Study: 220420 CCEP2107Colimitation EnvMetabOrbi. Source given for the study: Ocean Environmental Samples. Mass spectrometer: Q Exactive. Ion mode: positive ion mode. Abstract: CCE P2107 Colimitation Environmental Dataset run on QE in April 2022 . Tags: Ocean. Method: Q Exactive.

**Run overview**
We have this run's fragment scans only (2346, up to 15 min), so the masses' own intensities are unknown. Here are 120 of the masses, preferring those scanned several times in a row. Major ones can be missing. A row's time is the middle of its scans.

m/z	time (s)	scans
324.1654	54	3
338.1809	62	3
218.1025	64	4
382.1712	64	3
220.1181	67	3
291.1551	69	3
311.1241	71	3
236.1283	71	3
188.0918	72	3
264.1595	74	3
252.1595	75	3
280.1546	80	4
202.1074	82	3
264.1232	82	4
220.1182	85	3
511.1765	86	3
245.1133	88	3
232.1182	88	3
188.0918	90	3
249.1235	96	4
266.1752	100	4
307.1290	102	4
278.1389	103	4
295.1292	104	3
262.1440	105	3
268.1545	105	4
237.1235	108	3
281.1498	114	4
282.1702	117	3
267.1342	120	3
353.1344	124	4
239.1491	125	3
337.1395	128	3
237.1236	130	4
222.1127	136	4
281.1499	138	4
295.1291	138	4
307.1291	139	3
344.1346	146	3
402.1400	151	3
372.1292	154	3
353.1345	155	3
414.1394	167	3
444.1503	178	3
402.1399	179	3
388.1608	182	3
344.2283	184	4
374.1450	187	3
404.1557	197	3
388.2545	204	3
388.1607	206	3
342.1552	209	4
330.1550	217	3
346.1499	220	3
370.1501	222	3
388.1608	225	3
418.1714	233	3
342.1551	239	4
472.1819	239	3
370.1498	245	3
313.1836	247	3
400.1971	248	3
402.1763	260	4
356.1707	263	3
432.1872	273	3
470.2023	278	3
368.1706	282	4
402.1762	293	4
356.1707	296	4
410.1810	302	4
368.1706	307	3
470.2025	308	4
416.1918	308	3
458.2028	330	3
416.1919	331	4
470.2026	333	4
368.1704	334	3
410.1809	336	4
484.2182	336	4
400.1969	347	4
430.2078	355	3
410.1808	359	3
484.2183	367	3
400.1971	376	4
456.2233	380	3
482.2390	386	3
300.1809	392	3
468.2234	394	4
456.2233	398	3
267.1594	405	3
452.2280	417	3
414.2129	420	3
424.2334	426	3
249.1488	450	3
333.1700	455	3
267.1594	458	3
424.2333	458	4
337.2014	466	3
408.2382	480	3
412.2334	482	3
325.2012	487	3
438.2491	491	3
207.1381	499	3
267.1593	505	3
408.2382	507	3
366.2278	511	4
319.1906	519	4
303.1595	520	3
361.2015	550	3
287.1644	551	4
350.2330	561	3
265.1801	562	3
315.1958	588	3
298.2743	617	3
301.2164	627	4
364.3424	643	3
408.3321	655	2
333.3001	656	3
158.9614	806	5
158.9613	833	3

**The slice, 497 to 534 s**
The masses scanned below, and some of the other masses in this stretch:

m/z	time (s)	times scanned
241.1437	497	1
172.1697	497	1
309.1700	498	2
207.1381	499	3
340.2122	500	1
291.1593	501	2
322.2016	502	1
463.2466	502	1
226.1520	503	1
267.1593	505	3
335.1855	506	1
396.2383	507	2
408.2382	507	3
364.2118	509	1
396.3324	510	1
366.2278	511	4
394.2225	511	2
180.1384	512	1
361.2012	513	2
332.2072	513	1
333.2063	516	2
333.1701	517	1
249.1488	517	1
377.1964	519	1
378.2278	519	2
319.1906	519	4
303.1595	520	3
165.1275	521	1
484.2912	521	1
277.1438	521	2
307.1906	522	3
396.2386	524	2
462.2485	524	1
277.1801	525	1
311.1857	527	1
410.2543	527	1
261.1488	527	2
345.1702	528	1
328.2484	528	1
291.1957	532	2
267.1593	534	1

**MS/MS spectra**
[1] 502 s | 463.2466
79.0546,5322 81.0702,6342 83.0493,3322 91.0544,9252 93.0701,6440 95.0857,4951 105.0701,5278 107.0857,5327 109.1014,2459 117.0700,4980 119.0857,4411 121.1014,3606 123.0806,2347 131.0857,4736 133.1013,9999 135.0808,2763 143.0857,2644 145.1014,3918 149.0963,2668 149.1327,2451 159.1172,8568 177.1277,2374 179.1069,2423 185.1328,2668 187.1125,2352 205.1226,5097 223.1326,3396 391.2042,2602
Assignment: Formula only (level 4): C24H40O6, [M+K]+.
Peaks: 391.2042 C24H32KO2+; 223.1326 C13H19O3+; 205.1226 C13H17O2+; 187.1125 C13H15O+; 185.1328 C14H17+; 179.1069 C11H15O2+; 177.1277 C12H17O+; 159.1172 C12H15+; 149.1327 C11H17+; 149.0963 C10H13O+; 143.0857 C11H11+; 131.0857 C10H11+; 123.0806 C8H11O+; 119.0857 C9H11+; 117.0700 C9H9+; 109.1014 C8H13+; 107.0857 C8H11+; 105.0701 C8H9+; 95.0857 C7H11+; 93.0701 C7H9+; 91.0544 C7H7+; 83.0493 C5H7O+; 81.0702 C6H9+; 79.0546 C6H7+

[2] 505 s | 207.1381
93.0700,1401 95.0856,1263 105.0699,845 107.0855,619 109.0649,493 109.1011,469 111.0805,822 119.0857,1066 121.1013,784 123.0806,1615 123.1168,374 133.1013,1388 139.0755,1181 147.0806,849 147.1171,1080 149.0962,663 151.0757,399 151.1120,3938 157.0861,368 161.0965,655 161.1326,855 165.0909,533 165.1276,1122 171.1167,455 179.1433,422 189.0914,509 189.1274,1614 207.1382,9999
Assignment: The ion is C13H19O2+. Estimated probability 1.00.
Peaks: 207.1382 C13H19O2+ (precursor); 189.1274 C13H17O+ (loss of H2O); 179.1433 C12H19O+ (loss of CO); 171.1167 C13H15+ (loss of 2 H2O); 165.1276 C11H17O+ (loss of C2H2O); 165.0909 C10H13O2+ (loss of C3H6); 161.1326 C12H17+ (loss of CH2O2); 161.0965 C11H13O+ (loss of C2H6O); 151.1120 C10H15O+ (loss of C3H4O); 151.0757 C9H11O2+ (loss of C4H8); 149.0962 C10H13O+ (loss of C3H6O); 147.1171 C11H15+ (loss of C2H4O2); 147.0806 C10H11O+ (loss of C3H8O); 139.0755 C8H11O2+ (loss of C5H8); 123.1168 C9H15+ (loss of C4H4O2); 123.0806 C8H11O+ (loss of C5H8O); 119.0857 C9H11+ (loss of C4H8O2); 111.0805 C7H11O+ (loss of C6H8O); 109.1011 C8H13+ (loss of C5H6O2); 109.0649 C7H9O+ (loss of C6H10O); 107.0855 C8H11+ (loss of C5H8O2); 105.0699 C8H9+ (loss of C5H10O2); 95.0856 C7H11+ (loss of C6H8O2); 93.0700 C7H9+ (loss of C6H10O2)

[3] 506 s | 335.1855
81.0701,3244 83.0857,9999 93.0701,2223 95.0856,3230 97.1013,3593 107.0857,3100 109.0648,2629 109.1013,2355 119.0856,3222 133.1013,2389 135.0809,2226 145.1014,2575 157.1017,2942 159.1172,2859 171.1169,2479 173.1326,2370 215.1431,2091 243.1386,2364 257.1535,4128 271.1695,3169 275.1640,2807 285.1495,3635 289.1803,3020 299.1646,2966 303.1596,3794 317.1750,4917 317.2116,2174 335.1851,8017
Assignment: The ion is C19H27O5+. Estimated probability 1.00.
Peaks: 335.1851 C19H27O5+ (precursor); 317.1750 C19H25O4+ (loss of H2O); 303.1596 C18H23O4+ (loss of CH4O); 299.1646 C19H23O3+ (loss of 2 H2O); 289.1803 C18H25O3+ (loss of CH2O2); 285.1495 C18H21O3+; 275.1640 C17H23O3+ (loss of C2H4O2); 271.1695 C18H23O2+ (loss of CH2O2 + H2O); 257.1535 C17H21O2+ (loss of C2H6O3); 243.1386 C16H19O2+ (loss of C3H8O3); 215.1431 C15H19O+ (loss of C4H8O4); 173.1326 C13H17+ (loss of C6H10O5); 171.1169 C13H15+ (loss of C6H12O5); 159.1172 C12H15+ (loss of C7H12O5); 157.1017 C12H13+ (loss of C7H14O5); 119.0856 C9H11+; 109.1013 C8H13+; 109.0648 C7H9O+; 107.0857 C8H11+; 97.1013 C7H13+; 95.0856 C7H11+; 93.0701 C7H9+; 83.0857 C6H11+; 81.0701 C6H9+

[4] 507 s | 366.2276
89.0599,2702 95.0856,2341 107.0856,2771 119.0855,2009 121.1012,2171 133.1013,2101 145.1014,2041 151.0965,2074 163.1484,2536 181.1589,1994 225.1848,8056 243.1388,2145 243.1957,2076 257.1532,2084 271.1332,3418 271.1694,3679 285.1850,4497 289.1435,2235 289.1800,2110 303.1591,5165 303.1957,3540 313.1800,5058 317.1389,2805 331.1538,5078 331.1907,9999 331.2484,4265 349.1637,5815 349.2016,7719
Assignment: Ion C20H32NO5+, likely [M+NH4]+ of C20H28O5; structure open. Estimated probability 1.00.
Peaks: 349.2016 C20H29O5+ (loss of NH3); 331.1907 C20H27O4+ (loss of H2O + NH3); 313.1800 C20H25O3+ (loss of 2 H2O + NH3); 303.1957 C19H27O3+ (loss of CH5NO2); 303.1591 C18H23O4+; 289.1800 C18H25O3+ (loss of C2H7NO2); 289.1435 C17H21O4+; 285.1850 C19H25O2+; 271.1694 C18H23O2+; 271.1332 C17H19O3+; 257.1532 C17H21O2+; 243.1957 C14H27O3+ (loss of C6H5NO2); 225.1848 C14H25O2+ (loss of C6H7NO3); 181.1589 C12H21O+ (loss of C8H11NO4); 163.1484 C12H19+; 151.0965 C6H15O4+; 119.0855 C9H11+; 107.0856 C8H11+; 95.0856 C7H11+

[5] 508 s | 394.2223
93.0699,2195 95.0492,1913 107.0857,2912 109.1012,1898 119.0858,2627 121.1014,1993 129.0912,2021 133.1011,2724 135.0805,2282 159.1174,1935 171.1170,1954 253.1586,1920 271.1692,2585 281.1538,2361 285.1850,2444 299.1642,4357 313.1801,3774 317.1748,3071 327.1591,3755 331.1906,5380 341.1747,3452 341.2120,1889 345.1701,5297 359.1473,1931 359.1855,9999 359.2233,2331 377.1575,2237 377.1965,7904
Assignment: Ion C21H32NO6+, likely [M+NH4]+ of C21H28O6; structure open. Estimated probability 0.95.
Peaks: 377.1965 C21H29O6+ (loss of NH3); 359.1855 C21H27O5+ (loss of H2O + NH3); 345.1701 C20H25O5+; 341.1747 C21H25O4+ (loss of 2 H2O + NH3); 331.1906 C20H27O4+ (loss of CH5NO2); 327.1591 C20H23O4+; 317.1748 C19H25O4+ (loss of C2H7NO2); 313.1801 C20H25O3+; 299.1642 C19H23O3+; 285.1850 C19H25O2+ (loss of C2H7NO4); 281.1538 C19H21O2+; 271.1692 C18H23O2+ (loss of C3H9NO4); 253.1586 C18H21O+; 171.1170 C13H15+; 159.1174 C12H15+; 129.0912 C7H13O2+; 119.0858 C9H11+; 109.1012 C8H13+; 107.0857 C8H11+; 95.0492 C6H7O+; 93.0699 C7H9+

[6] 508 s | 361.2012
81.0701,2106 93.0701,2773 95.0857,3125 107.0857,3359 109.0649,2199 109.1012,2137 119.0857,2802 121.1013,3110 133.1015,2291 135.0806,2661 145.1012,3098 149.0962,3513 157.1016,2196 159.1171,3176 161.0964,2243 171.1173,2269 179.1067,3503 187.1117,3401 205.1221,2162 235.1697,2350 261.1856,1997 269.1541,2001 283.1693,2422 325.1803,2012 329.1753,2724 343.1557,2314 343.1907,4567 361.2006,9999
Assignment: The ion is C21H29O5+. Estimated probability 1.00.
Peaks: 361.2006 C21H29O5+ (precursor); 343.1907 C21H27O4+ (loss of H2O); 329.1753 C20H25O4+ (loss of CH4O); 325.1803 C21H25O3+ (loss of 2 H2O); 283.1693 C19H23O2+ (loss of C2H6O3); 269.1541 C18H21O2+ (loss of C3H8O3); 261.1856 C17H25O2+ (loss of C4H4O3); 235.1697 C15H23O2+ (loss of C6H6O3); 205.1221 C13H17O2+ (loss of C8H12O3); 187.1117 C13H15O+ (loss of C8H14O4); 179.1067 C11H15O2+ (loss of C10H14O3); 171.1173 C13H15+ (loss of C8H14O5); 161.0964 C11H13O+; 159.1171 C12H15+; 157.1016 C12H13+; 149.0962 C10H13O+; 119.0857 C9H11+; 109.1012 C8H13+; 109.0649 C7H9O+; 107.0857 C8H11+; 95.0857 C7H11+; 93.0701 C7H9+; 81.0701 C6H9+

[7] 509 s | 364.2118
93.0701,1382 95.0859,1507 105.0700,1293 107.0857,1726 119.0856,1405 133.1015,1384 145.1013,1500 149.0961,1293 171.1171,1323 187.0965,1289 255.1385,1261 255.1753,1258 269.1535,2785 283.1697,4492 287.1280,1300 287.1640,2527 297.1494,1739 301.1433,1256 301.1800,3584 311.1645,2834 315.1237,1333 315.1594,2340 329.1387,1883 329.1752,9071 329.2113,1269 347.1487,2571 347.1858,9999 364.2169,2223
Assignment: Ion C20H30NO5+, likely [M+NH4]+ of C20H26O5; structure open. Estimated probability 0.95.
Peaks: 347.1858 C20H27O5+ (loss of NH3); 329.1752 C20H25O4+ (loss of H2O + NH3); 315.1594 C19H23O4+; 311.1645 C20H23O3+ (loss of 2 H2O + NH3); 301.1800 C19H25O3+ (loss of CH5NO2); 301.1433 C18H21O4+; 297.1494 C19H21O3+; 287.1640 C18H23O3+ (loss of C2H7NO2); 287.1280 C17H19O4+; 283.1697 C19H23O2+; 269.1535 C18H21O2+; 255.1753 C18H23O+ (loss of C2H7NO4); 255.1385 C17H19O2+; 187.0965 C9H15O4+ (loss of C11H15NO); 171.1171 C13H15+ (loss of C7H15NO5); 149.0961 C10H13O+; 119.0856 C9H11+; 107.0857 C8H11+; 105.0700 C8H9+; 95.0859 C7H11+; 93.0701 C7H9+

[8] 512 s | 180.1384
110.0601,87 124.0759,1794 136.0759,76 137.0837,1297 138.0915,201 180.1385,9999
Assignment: The ion is C11H18NO+. Estimated probability 1.00.
Peaks: 180.1385 C11H18NO+ (precursor); 138.0915 C8H12NO+ (loss of C3H6); 137.0837 C8H11NO+•; 136.0759 C8H10NO+ (loss of C3H8); 124.0759 C7H10NO+ (loss of C4H8); 110.0601 C6H8NO+ (loss of C5H10)

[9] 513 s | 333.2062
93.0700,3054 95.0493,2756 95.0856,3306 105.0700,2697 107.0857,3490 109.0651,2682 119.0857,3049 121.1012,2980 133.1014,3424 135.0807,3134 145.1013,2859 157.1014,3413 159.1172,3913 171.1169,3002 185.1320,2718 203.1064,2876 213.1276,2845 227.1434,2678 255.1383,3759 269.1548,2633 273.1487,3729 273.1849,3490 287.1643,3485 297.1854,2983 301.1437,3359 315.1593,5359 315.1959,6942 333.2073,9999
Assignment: The ion is C20H29O4+. Estimated probability 1.00.
Peaks: 333.2073 C20H29O4+ (precursor); 315.1959 C20H27O3+ (loss of H2O); 297.1854 C20H25O2+ (loss of 2 H2O); 287.1643 C18H23O3+ (loss of C2H6O); 273.1849 C18H25O2+ (loss of C2H4O2); 273.1487 C17H21O3+ (loss of C3H8O); 269.1548 C18H21O2+; 255.1383 C17H19O2+; 227.1434 C16H19O+ (loss of C4H10O3); 213.1276 C15H17O+ (loss of C5H12O3); 203.1064 C13H15O2+ (loss of C7H14O2); 185.1320 C14H17+ (loss of C6H12O4); 171.1169 C13H15+ (loss of C7H14O4); 159.1172 C12H15+ (loss of C8H14O4); 157.1014 C12H13+ (loss of C8H16O4); 119.0857 C9H11+; 109.0651 C7H9O+; 107.0857 C8H11+; 105.0700 C8H9+; 95.0856 C7H11+; 95.0493 C6H7O+; 93.0700 C7H9+

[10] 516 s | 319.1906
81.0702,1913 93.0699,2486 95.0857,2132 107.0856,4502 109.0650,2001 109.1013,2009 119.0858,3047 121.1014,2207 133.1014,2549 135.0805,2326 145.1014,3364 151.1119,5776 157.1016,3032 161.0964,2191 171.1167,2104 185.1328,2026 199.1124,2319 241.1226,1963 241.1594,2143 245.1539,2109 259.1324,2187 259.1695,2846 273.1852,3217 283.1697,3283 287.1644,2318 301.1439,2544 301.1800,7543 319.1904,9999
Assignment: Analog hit: parthenolide | C=C1C(=O)OC2C1CCC(C)=CCCC1(C)OC21 | [M+H]+ | delta +70.0419 | +C4H6O. So [M+H]+ of C19H26O4. The link is tentative.
Peaks: 319.1904 C19H27O4+ (precursor); 301.1800 C19H25O3+ (loss of H2O); 283.1697 C19H23O2+ (loss of 2 H2O); 273.1852 C18H25O2+ (loss of CH2O2); 259.1695 C17H23O2+ (loss of C2H4O2); 259.1324 C16H19O3+ (loss of C3H8O); 245.1539 C16H21O2+ (loss of C3H6O2); 241.1594 C17H21O+ (loss of C2H6O3); 241.1226 C16H17O2+; 199.1124 C14H15O+ (loss of C5H12O3); 185.1328 C14H17+ (loss of C5H10O4); 171.1167 C13H15+ (loss of C6H12O4); 161.0964 C11H13O+ (loss of C8H14O3); 157.1016 C12H13+ (loss of C7H14O4); 151.1119 C10H15O+ (loss of C9H12O3); 119.0858 C9H11+; 109.1013 C8H13+; 109.0650 C7H9O+; 107.0856 C8H11+; 95.0857 C7H11+; 93.0699 C7H9+; 81.0702 C6H9+

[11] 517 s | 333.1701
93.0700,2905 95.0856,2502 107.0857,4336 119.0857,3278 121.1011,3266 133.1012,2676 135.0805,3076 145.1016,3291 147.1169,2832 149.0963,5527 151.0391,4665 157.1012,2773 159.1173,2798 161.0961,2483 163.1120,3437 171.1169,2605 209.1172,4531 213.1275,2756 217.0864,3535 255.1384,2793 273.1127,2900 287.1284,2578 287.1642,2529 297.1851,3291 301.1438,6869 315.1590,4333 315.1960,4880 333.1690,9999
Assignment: The ion is C19H25O5+. Estimated probability 1.00.
Peaks: 333.1690 C19H25O5+ (precursor); 315.1590 C19H23O4+ (loss of H2O); 301.1438 C18H21O4+ (loss of CH4O); 287.1642 C18H23O3+ (loss of CH2O2); 287.1284 C17H19O4+ (loss of C2H6O); 273.1127 C16H17O4+ (loss of C3H8O); 255.1384 C17H19O2+ (loss of C2H6O3); 217.0864 C13H13O3+ (loss of C6H12O2); 213.1275 C15H17O+ (loss of C4H8O4); 209.1172 C12H17O3+ (loss of C7H8O2); 171.1169 C13H15+ (loss of C6H10O5); 163.1120 C11H15O+ (loss of C8H10O4); 161.0961 C11H13O+ (loss of C8H12O4); 159.1173 C12H15+ (loss of C7H10O5); 157.1012 C12H13+ (loss of C7H12O5); 151.0391 C8H7O3+ (loss of C11H18O2); 149.0963 C10H13O+ (loss of C9H12O4); 147.1169 C11H15+ (loss of C8H10O5); 119.0857 C9H11+; 107.0857 C8H11+; 95.0856 C7H11+; 93.0700 C7H9+

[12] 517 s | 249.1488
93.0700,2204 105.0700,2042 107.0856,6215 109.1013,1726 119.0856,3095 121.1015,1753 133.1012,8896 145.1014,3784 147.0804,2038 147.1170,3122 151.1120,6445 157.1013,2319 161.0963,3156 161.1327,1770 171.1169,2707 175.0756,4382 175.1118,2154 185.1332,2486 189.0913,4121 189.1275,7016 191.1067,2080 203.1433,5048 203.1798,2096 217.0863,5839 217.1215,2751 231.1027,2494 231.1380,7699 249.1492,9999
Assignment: Ion C15H21O3+, likely [M+H]+ of C15H20O3; structure open. Estimated probability 0.82.
Peaks: 249.1492 C15H21O3+ (precursor); 231.1380 C15H19O2+ (loss of H2O); 203.1433 C14H19O+ (loss of CH2O2); 191.1067 C12H15O2+ (loss of C3H6O); 189.1275 C13H17O+ (loss of C2H4O2); 189.0913 C12H13O2+ (loss of C3H8O); 185.1332 C14H17+ (loss of CH2O2 + H2O); 175.1118 C12H15O+ (loss of C3H6O2); 175.0756 C11H11O2+ (loss of C4H10O); 171.1169 C13H15+ (loss of C2H6O3); 161.1327 C12H17+ (loss of C3H4O3); 161.0963 C11H13O+ (loss of C4H8O2); 157.1013 C12H13+ (loss of C3H8O3); 151.1120 C10H15O+ (loss of C5H6O2); 147.1170 C11H15+ (loss of C4H6O3); 147.0804 C10H11O+ (loss of C5H10O2); 119.0856 C9H11+ (loss of C6H10O3); 109.1013 C8H13+ (loss of C7H8O3); 107.0856 C8H11+ (loss of C7H10O3); 105.0700 C8H9+ (loss of C7H12O3); 93.0700 C7H9+ (loss of C8H12O3)

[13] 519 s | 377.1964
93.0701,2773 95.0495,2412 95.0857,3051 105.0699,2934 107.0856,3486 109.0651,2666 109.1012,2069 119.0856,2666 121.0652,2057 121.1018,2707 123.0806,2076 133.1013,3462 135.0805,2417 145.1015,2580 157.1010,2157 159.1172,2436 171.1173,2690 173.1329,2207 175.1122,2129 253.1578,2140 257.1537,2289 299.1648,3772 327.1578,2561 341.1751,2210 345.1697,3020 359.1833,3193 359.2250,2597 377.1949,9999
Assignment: The ion is C21H29O6+. Estimated probability 1.00.
Peaks: 377.1949 C21H29O6+ (precursor); 345.1697 C20H25O5+ (loss of CH4O); 341.1751 C21H25O4+ (loss of 2 H2O); 299.1648 C19H23O3+ (loss of C2H6O3); 257.1537 C17H21O2+ (loss of C4H8O4); 175.1122 C12H15O+; 173.1329 C13H17+; 171.1173 C13H15+; 159.1172 C12H15+; 157.1010 C12H13+; 123.0806 C8H11O+; 121.0652 C8H9O+; 119.0856 C9H11+; 109.1012 C8H13+; 109.0651 C7H9O+; 107.0856 C8H11+; 105.0699 C8H9+; 95.0857 C7H11+; 95.0495 C6H7O+; 93.0701 C7H9+

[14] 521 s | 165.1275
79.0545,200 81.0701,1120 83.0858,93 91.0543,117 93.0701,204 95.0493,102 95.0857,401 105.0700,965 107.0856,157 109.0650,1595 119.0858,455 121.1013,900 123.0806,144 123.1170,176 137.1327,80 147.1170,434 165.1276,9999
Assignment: The ion is C11H17O+. Estimated probability 1.00.
Peaks: 165.1276 C11H17O+ (precursor); 147.1170 C11H15+ (loss of H2O); 137.1327 C10H17+ (loss of CO); 123.1170 C9H15+ (loss of C2H2O); 123.0806 C8H11O+ (loss of C3H6); 119.0858 C9H11+ (loss of C2H6O); 109.0650 C7H9O+ (loss of C4H8); 107.0856 C8H11+ (loss of C3H6O); 105.0700 C8H9+ (loss of C3H8O); 95.0857 C7H11+ (loss of C4H6O); 95.0493 C6H7O+ (loss of C5H10); 93.0701 C7H9+ (loss of C4H8O); 91.0543 C7H7+ (loss of C4H10O); 83.0858 C6H11+ (loss of C5H6O); 81.0701 C6H9+ (loss of C5H8O); 79.0545 C6H7+ (loss of C5H10O)

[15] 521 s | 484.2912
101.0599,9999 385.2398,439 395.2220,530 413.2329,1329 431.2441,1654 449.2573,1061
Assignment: Ion C25H42NO8+, likely [M+NH4]+ of C25H38O8; structure open. Estimated probability 0.94.
Peaks: 431.2441 C25H35O6+ (loss of 2 H2O + NH3); 413.2329 C25H33O5+; 395.2220 C25H31O4+; 101.0599 C5H9O2+

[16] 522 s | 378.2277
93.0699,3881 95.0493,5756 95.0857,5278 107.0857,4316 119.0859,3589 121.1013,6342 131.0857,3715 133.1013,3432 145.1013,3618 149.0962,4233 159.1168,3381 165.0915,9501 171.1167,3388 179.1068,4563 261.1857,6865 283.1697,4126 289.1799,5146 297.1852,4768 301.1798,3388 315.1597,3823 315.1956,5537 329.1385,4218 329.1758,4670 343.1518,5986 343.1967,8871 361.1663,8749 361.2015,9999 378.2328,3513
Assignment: Ion C21H32NO5+, likely [M+NH4]+ of C21H28O5; structure open. Estimated probability 0.95.
Peaks: 361.2015 C21H29O5+ (loss of NH3); 329.1758 C20H25O4+; 315.1956 C20H27O3+ (loss of CH5NO2); 315.1597 C19H23O4+; 301.1798 C19H25O3+ (loss of C2H7NO2); 297.1852 C20H25O2+; 289.1799 C18H25O3+ (loss of C3H7NO2); 283.1697 C19H23O2+; 261.1857 C17H25O2+ (loss of C4H7NO3); 179.1068 C11H15O2+ (loss of C10H17NO3); 171.1167 C13H15+; 165.0915 C10H13O2+; 159.1168 C12H15+; 149.0962 C10H13O+; 131.0857 C10H11+; 119.0859 C9H11+; 107.0857 C8H11+; 95.0857 C7H11+; 95.0493 C6H7O+; 93.0699 C7H9+

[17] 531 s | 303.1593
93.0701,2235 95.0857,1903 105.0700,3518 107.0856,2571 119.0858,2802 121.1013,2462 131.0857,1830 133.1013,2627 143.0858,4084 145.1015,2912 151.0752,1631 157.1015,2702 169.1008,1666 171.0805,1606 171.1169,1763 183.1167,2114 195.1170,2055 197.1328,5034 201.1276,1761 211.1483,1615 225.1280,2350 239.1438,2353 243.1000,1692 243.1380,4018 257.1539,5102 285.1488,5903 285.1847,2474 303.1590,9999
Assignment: The ion is C18H23O4+. Estimated probability 1.00.
Peaks: 303.1590 C18H23O4+ (precursor); 285.1488 C18H21O3+ (loss of H2O); 257.1539 C17H21O2+ (loss of CH2O2); 243.1380 C16H19O2+ (loss of C2H4O2); 239.1438 C17H19O+ (loss of CH2O2 + H2O); 225.1280 C16H17O+ (loss of C2H6O3); 211.1483 C16H19+ (loss of C2H4O4); 201.1276 C14H17O+ (loss of C4H6O3); 197.1328 C15H17+ (loss of C3H6O4); 195.1170 C15H15+ (loss of C3H8O4); 183.1167 C14H15+ (loss of C4H8O4); 171.1169 C13H15+ (loss of C5H8O4); 171.0805 C12H11O+ (loss of C6H12O3); 169.1008 C13H13+ (loss of C5H10O4); 157.1015 C12H13+ (loss of C6H10O4); 151.0752 C9H11O2+ (loss of C9H12O2); 143.0858 C11H11+ (loss of C7H12O4); 131.0857 C10H11+ (loss of C8H12O4); 119.0858 C9H11+ (loss of C9H12O4); 107.0856 C8H11+ (loss of C10H12O4); 105.0700 C8H9+ (loss of C10H14O4); 95.0857 C7H11+; 93.0701 C7H9+

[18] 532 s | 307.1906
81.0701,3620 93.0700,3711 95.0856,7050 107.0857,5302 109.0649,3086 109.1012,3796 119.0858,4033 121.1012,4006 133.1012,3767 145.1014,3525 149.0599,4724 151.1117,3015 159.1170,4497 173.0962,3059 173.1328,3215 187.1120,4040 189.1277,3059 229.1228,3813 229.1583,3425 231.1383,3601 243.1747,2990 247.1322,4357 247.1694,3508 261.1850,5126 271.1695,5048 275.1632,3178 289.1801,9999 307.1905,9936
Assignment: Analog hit: 12,15-dihydroxy-7-methyl-8-oxabicyclo[11.3.0]hexadeca-2,10-dien-9-one | CC1CCCC=CC2CC(O)CC2C(O)C=CC(=O)O1 | [M+H-H2O]+ | delta +44.0262 | +C2H4O. That gives C18H27O4+. The scaffold is a hypothesis.
Peaks: 307.1905 C18H27O4+ (precursor); 289.1801 C18H25O3+ (loss of H2O); 271.1695 C18H23O2+ (loss of 2 H2O); 261.1850 C17H25O2+ (loss of CH2O2); 247.1694 C16H23O2+ (loss of C2H4O2); 243.1747 C17H23O+ (loss of CH2O2 + H2O); 229.1583 C16H21O+ (loss of C2H6O3); 189.1277 C13H17O+ (loss of C5H10O3); 187.1120 C13H15O+ (loss of C5H12O3); 173.1328 C13H17+ (loss of C5H10O4); 173.0962 C12H13O+ (loss of C6H14O3); 159.1170 C12H15+ (loss of C6H12O4); 151.1117 C10H15O+ (loss of C8H12O3); 149.0599 C9H9O2+ (loss of C9H18O2); 119.0858 C9H11+ (loss of C9H16O4); 109.1012 C8H13+ (loss of C10H14O4); 107.0857 C8H11+; 95.0856 C7H11+; 93.0700 C7H9+; 81.0701 C6H9+

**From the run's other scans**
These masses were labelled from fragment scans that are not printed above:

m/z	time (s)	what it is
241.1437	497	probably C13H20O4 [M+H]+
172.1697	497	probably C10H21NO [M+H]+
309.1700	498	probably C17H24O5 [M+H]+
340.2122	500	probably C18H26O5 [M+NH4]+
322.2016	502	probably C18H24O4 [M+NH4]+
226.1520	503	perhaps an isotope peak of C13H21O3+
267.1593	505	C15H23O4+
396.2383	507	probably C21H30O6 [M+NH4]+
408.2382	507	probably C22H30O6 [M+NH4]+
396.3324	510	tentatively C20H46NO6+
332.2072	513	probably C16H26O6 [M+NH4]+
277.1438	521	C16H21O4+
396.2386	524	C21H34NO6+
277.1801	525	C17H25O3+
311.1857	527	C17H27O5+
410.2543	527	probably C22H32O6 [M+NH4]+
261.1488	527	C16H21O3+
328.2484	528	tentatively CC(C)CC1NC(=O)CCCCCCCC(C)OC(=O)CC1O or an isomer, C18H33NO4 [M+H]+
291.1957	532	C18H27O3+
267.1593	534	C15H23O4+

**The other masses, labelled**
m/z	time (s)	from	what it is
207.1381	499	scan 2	C13H19O2+
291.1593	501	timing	probably [M+H-H2O]+ of the molecule that gives 309.1700 (C17H24O5)
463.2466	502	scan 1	probably C24H40O6 [M+K]+
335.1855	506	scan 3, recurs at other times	C19H27O5+ (perhaps background, or a peak's tail)
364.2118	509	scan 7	probably C20H26O5 [M+NH4]+
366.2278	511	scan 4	probably C20H28O5 [M+NH4]+
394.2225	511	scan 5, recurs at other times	probably C21H28O6 [M+NH4]+ (perhaps background, or a peak's tail)
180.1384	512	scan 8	C11H18NO+
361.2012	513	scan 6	C21H29O5+
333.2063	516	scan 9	C20H29O4+
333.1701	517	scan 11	C19H25O5+
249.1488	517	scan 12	probably C15H20O3 [M+H]+
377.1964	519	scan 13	C21H29O6+
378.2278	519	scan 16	probably C21H28O5 [M+NH4]+
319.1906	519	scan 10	probably C19H26O4 [M+H]+
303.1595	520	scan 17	C18H23O4+
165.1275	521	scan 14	C11H17O+
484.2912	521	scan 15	probably C25H38O8 [M+NH4]+
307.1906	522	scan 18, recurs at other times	C18H27O4+ (perhaps background, or a peak's tail)
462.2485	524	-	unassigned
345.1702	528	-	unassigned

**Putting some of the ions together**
- At 498 s, 2 masses probably come from one molecule, C17H24O5: 309.1700 [M+H]+ and 291.1593 [M+H-H2O]+.